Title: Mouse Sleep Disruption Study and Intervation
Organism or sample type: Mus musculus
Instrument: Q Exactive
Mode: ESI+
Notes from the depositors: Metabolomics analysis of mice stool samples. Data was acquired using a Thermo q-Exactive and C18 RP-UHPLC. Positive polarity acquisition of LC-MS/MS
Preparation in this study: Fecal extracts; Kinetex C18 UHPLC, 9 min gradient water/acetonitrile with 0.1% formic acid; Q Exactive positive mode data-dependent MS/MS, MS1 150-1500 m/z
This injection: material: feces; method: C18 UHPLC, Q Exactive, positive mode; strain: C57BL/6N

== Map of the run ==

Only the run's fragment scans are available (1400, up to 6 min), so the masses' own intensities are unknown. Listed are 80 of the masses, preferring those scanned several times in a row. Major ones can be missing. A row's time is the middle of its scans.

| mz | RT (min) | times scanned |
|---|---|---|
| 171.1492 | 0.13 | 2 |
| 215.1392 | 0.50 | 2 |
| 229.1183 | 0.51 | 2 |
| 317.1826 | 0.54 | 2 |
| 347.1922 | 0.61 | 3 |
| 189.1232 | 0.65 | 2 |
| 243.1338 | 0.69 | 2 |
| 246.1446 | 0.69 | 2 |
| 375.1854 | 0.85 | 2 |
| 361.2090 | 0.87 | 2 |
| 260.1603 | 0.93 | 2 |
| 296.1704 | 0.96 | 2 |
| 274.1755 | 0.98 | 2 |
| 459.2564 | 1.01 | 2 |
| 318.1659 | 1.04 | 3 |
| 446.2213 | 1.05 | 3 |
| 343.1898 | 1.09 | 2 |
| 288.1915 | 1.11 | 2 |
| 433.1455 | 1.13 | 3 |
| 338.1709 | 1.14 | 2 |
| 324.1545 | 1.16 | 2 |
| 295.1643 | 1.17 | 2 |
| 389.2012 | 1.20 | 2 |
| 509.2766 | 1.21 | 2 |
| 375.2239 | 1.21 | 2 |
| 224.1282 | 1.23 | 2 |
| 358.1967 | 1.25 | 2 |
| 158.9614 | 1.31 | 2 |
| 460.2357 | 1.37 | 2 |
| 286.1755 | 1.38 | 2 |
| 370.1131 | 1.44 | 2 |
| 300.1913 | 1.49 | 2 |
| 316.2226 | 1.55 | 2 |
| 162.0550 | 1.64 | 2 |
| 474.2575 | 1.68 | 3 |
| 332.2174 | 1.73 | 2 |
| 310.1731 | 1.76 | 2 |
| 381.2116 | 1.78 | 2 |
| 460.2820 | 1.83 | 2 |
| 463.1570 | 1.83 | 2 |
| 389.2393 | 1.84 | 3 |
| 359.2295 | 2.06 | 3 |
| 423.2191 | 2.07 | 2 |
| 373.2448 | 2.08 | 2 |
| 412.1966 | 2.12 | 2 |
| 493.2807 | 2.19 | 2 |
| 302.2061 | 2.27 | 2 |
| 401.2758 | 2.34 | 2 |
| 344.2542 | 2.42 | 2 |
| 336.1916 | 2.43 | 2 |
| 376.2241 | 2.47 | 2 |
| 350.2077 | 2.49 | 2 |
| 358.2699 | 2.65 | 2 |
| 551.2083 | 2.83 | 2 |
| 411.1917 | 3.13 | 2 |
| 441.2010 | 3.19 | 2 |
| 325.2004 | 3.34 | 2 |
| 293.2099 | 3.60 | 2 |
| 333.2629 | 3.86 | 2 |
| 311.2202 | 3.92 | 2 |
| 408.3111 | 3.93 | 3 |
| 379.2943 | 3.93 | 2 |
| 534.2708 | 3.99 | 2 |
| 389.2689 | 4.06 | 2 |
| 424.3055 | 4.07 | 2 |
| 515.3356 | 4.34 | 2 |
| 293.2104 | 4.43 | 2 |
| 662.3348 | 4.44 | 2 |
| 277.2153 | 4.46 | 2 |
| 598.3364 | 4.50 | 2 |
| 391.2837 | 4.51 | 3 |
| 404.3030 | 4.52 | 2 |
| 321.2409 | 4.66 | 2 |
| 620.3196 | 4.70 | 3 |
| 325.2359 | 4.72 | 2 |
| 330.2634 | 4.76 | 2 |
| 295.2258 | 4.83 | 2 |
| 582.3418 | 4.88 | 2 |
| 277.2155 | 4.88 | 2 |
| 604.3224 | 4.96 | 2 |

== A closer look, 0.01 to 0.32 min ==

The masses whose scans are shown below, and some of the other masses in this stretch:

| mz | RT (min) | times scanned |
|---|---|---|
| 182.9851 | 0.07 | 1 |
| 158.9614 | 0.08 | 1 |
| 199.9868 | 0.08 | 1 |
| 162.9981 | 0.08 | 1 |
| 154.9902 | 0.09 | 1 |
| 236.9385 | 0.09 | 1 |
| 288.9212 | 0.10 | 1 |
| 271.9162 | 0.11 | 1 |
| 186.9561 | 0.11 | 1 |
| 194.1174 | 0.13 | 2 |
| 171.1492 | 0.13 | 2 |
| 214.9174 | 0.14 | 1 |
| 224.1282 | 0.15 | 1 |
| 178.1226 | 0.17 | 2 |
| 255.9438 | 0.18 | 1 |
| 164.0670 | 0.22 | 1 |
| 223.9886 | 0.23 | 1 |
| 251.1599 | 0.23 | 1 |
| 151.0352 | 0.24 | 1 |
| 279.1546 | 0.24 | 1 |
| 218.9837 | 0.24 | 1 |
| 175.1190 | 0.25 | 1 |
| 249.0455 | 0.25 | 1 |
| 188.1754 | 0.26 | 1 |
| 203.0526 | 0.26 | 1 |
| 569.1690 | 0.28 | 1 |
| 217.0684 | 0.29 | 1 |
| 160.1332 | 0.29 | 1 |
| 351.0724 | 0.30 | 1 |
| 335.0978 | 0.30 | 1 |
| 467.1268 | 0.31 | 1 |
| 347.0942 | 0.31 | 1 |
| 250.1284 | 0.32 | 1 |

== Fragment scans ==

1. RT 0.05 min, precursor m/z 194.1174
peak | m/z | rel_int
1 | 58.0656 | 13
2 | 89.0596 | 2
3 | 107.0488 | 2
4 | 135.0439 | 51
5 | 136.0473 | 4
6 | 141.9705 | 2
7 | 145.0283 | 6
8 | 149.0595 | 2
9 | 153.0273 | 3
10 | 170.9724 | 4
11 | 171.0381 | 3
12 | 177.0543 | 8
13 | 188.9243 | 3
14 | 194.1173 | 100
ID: Likely formula C11H15NO2 ([M+H]+, ion C11H16NO2+). A better scan would help confirm this.
Possible structures for C11H15NO2 [M+H]+ (probability):
  Butyl 4-aminobenzoate, CCCCOC(=O)c1ccc(N)cc1 0.08
  CNC(C)Cc1cccc(C(=O)O)c1 (in silico) 0.05
  4-[2-(methylamino)propyl]benzoic acid, CNC(C)Cc1ccc(C(=O)O)cc1 0.03
  not listed 0.84
Assigned peaks:
  m/z 194.1173 C11H16NO2+ (precursor)
  m/z 149.0595 C9H9O2+ loss of C2H7N
  m/z 135.0439 C8H7O2+ loss of C3H9N
  m/z 58.0656 C3H8N+

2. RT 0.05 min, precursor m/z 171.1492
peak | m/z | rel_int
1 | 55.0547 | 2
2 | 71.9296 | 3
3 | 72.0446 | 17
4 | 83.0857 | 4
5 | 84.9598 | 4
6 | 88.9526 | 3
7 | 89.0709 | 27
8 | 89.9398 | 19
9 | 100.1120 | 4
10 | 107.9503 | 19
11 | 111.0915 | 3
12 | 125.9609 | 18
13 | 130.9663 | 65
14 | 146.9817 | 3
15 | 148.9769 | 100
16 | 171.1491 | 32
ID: Best ion formula, uncertain: C9H19N2O+. Some main peaks are unassigned, so the spectrum may be mixed.

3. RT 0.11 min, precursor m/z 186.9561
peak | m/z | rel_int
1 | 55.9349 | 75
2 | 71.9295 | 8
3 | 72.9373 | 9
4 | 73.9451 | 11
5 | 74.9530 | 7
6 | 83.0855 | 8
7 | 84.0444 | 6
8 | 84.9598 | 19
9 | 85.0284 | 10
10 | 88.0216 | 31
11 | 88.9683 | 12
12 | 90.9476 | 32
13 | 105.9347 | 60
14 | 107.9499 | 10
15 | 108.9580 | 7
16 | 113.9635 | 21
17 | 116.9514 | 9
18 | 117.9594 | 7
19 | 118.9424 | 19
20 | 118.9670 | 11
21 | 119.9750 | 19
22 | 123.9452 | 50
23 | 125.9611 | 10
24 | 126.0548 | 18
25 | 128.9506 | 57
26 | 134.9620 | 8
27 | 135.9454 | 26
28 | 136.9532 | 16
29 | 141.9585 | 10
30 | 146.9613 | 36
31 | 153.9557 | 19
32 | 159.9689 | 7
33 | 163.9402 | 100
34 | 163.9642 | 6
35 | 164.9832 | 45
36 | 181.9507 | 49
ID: Likely inorganic or metal-containing ion.

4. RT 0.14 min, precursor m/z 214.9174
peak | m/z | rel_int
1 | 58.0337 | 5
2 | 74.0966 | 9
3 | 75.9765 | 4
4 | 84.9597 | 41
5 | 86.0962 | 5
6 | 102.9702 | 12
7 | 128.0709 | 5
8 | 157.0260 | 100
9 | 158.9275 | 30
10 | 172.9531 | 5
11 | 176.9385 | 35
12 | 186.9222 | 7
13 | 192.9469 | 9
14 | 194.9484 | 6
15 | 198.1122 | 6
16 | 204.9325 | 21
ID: Likely inorganic or metal-containing ion.

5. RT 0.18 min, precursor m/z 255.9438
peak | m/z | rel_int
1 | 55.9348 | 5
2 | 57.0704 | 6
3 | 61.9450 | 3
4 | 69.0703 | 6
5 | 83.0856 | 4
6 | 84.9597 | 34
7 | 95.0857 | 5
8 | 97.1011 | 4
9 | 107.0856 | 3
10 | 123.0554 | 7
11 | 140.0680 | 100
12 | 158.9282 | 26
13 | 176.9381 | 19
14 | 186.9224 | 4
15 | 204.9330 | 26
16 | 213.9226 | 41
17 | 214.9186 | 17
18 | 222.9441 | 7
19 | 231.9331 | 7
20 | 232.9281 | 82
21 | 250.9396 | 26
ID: Likely inorganic or metal-containing ion.

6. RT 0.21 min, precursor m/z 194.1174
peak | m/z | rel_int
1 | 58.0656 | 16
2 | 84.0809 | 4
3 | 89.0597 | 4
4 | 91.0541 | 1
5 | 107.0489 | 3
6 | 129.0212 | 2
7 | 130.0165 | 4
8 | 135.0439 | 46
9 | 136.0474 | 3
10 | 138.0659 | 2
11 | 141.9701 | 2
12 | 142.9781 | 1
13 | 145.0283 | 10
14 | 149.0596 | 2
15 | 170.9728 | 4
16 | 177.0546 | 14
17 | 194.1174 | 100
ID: Best ion formula, uncertain: C11H16NO2+.
Possible structures for C11H16NO2 [M]+ (probability):
  (4-carboxyphenyl)methyl-trimethylazanium, C[N+](C)(C)Cc1ccc(C(=O)O)cc1 0.16
  not listed 0.84
Assigned peaks:
  m/z 194.1174 C11H16NO2+ (precursor)
  m/z 149.0596 C9H9O2+ loss of C2H7N
  m/z 135.0439 C8H7O2+ loss of C3H9N
  m/z 107.0489 C7H7O+ loss of C4H9NO
  m/z 84.0809 C5H10N+
  m/z 58.0656 C3H8N+

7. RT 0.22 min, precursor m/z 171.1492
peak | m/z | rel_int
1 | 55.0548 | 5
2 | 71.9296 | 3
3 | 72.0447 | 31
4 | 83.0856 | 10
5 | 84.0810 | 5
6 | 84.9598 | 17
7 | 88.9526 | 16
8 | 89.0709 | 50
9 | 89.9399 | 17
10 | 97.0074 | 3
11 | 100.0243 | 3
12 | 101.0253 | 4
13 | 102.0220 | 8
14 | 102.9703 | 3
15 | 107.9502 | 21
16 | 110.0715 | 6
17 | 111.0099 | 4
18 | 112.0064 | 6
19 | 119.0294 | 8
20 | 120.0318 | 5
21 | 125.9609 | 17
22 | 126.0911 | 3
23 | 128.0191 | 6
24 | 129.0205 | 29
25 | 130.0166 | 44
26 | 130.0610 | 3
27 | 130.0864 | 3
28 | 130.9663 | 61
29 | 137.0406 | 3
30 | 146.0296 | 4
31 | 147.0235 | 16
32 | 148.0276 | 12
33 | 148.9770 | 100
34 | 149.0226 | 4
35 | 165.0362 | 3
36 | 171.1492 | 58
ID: Best ion formula, uncertain: C9H19N2O+. Some main peaks are unassigned, so the spectrum may be mixed.

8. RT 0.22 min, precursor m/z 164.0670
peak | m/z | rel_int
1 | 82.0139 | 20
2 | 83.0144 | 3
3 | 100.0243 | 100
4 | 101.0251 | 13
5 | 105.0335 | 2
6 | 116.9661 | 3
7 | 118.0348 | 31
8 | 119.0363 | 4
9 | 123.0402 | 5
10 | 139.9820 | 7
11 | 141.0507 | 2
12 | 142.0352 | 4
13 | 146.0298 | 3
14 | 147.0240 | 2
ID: Likely magnesium adduct ion: MgC6H10N3O+.

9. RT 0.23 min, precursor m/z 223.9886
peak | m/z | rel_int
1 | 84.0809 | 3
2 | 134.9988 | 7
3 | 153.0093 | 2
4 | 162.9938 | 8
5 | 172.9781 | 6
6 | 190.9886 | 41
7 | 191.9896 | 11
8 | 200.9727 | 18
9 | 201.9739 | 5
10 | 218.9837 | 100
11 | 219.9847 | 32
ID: Likely metal adduct ion.

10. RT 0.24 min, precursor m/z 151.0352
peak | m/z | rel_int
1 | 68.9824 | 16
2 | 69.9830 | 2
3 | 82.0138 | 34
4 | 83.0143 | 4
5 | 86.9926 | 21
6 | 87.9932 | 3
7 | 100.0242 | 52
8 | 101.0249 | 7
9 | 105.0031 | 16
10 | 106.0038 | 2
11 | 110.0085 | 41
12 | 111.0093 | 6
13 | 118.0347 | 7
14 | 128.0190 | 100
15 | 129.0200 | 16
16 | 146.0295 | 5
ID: Likely magnesium adduct ion: MgC5H7N2O2+.

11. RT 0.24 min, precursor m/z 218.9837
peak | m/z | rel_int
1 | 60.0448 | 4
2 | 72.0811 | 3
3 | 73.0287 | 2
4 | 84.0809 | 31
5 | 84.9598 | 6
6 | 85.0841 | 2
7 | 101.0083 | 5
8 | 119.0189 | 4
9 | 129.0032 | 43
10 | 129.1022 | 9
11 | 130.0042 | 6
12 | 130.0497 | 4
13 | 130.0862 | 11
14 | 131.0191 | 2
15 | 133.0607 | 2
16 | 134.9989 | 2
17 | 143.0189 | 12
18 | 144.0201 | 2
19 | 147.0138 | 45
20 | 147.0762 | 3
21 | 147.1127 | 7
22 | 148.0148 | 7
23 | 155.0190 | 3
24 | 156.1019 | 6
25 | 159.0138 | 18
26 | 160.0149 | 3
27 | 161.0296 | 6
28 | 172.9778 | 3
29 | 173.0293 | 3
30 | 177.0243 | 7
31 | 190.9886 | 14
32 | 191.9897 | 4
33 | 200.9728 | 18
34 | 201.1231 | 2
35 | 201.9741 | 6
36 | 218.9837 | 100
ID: Best ion formula, uncertain: C7H4N2NaO3S+. The call may need more than this one scan. Some main peaks are unassigned, so the spectrum may be mixed.

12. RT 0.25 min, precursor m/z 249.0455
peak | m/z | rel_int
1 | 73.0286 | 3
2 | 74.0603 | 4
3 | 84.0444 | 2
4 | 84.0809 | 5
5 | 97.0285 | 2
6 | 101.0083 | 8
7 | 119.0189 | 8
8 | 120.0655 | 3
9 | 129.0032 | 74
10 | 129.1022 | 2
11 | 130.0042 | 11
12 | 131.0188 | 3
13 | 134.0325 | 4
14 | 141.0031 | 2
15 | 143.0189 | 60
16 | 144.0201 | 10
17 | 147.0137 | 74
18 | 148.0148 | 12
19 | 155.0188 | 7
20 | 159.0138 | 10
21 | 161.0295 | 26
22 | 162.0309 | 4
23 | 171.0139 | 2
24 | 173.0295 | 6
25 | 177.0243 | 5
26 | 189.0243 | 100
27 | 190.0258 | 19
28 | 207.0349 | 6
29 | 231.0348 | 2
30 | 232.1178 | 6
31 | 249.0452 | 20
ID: Losses from the precursor: C2H4O2 to 189.0243. Ranked ion formulas (unconfirmed): C6H9N4O7+, score 0.21. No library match.

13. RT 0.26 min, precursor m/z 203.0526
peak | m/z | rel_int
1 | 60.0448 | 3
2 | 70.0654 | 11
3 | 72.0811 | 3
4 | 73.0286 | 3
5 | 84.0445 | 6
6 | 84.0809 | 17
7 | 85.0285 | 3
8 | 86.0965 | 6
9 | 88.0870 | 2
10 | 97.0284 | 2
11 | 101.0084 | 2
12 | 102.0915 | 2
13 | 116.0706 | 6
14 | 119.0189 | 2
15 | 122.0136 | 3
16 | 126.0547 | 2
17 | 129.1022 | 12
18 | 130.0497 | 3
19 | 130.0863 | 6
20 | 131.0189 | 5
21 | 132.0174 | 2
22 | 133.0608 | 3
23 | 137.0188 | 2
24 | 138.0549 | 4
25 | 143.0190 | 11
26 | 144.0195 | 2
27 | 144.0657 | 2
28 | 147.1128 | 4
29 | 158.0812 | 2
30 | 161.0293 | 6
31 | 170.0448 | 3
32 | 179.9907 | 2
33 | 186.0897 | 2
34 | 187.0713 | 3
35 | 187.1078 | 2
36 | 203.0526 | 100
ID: Low-mass fragments fit 130.0497 C5H8NO3+, 84.0445 C4H6NO+, 73.0286 C3H5O2+, 60.0448 C2H6NO+. No formula scored well. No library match.

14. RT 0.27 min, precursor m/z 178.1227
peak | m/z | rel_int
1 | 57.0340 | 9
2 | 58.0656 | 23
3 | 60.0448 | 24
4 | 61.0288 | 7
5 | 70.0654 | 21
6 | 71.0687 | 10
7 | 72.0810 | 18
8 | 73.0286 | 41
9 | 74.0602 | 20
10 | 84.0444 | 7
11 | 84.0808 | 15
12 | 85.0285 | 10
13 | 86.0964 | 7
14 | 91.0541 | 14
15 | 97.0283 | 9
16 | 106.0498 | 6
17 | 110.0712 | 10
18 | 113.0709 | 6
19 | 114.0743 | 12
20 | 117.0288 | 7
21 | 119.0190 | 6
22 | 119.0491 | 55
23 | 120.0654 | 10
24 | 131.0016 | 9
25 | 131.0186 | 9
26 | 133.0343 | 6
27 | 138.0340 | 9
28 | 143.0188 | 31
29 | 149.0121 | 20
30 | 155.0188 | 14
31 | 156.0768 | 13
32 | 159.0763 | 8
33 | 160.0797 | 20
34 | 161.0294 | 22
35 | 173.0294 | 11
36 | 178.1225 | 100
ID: Best ion formula, uncertain: C11H16NO+.

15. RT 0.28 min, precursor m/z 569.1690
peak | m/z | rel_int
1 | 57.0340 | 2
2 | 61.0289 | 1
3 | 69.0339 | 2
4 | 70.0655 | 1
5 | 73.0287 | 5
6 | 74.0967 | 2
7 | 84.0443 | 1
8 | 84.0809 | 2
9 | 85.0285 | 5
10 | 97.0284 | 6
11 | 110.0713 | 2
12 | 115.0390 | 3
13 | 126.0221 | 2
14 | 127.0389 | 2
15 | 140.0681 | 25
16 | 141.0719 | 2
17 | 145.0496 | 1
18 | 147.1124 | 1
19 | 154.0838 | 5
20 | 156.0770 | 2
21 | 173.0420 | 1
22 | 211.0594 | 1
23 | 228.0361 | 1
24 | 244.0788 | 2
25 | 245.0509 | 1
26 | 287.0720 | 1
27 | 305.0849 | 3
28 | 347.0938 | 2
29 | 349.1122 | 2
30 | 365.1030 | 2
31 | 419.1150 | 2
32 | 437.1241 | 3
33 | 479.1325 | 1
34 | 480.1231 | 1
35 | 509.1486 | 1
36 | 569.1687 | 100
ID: Ion formula C20H34NaO17+; adduct and structure open. A better scan would help confirm this.

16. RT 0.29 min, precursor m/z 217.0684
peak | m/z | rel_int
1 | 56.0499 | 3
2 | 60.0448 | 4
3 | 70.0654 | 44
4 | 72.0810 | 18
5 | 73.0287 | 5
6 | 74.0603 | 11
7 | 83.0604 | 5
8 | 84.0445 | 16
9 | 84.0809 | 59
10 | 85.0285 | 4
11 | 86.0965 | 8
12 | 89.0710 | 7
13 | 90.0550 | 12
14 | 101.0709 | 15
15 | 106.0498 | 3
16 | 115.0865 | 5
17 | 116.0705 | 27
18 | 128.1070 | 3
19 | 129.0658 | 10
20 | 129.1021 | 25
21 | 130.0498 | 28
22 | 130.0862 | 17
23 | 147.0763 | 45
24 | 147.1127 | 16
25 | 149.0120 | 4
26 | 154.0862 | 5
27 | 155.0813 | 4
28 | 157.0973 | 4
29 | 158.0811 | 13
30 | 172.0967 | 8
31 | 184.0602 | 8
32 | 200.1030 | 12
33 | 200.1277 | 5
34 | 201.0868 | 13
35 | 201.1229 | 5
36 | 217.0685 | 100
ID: Low-mass fragments fit 106.0498 C3H8NO3+, 101.0709 C4H9N2O+, 84.0445 C4H6NO+, 83.0604 C4H7N2+, 74.0603 C3H8NO+, 73.0287 C3H5O2+, 70.0654 C4H8N+, 60.0448 C2H6NO+, 56.0499 C3H6N+. No formula scored well. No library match.

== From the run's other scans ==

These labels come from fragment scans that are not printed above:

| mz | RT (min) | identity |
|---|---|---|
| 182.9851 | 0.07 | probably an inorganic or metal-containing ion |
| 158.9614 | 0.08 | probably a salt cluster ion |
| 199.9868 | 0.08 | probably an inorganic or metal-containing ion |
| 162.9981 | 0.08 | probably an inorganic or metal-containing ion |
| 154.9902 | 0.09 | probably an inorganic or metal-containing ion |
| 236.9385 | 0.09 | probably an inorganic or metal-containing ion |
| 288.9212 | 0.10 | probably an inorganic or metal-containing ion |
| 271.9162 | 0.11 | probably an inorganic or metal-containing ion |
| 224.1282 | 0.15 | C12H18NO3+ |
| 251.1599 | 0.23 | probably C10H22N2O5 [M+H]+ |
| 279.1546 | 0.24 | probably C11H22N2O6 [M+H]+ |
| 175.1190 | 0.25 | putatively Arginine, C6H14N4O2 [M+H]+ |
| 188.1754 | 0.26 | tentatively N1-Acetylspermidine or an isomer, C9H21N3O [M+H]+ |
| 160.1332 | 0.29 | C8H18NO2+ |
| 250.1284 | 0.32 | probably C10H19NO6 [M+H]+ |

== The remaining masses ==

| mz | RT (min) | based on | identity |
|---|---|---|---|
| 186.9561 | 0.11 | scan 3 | probably an inorganic or metal-containing ion |
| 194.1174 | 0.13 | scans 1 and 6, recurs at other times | probably C11H15NO2 [M+H]+ (perhaps background, or a peak's tail) |
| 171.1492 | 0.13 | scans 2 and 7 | tentatively C9H19N2O+ (the spectrum may be mixed) |
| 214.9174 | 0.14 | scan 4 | probably an inorganic or metal-containing ion |
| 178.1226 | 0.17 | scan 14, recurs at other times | tentatively C11H16NO+ (perhaps background, or a peak's tail) |
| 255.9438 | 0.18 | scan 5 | probably an inorganic or metal-containing ion |
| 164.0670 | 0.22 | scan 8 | probably a magnesium adduct ion |
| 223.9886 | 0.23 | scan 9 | probably a metal adduct ion |
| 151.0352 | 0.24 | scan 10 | probably a magnesium adduct ion |
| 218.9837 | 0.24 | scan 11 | tentatively C7H4N2NaO3S+ (the spectrum may be mixed) |
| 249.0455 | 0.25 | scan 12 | unlabelled |
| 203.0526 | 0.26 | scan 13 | unlabelled |
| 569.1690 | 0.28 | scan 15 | probably C20H34NaO17+ |
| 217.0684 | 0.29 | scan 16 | unlabelled |
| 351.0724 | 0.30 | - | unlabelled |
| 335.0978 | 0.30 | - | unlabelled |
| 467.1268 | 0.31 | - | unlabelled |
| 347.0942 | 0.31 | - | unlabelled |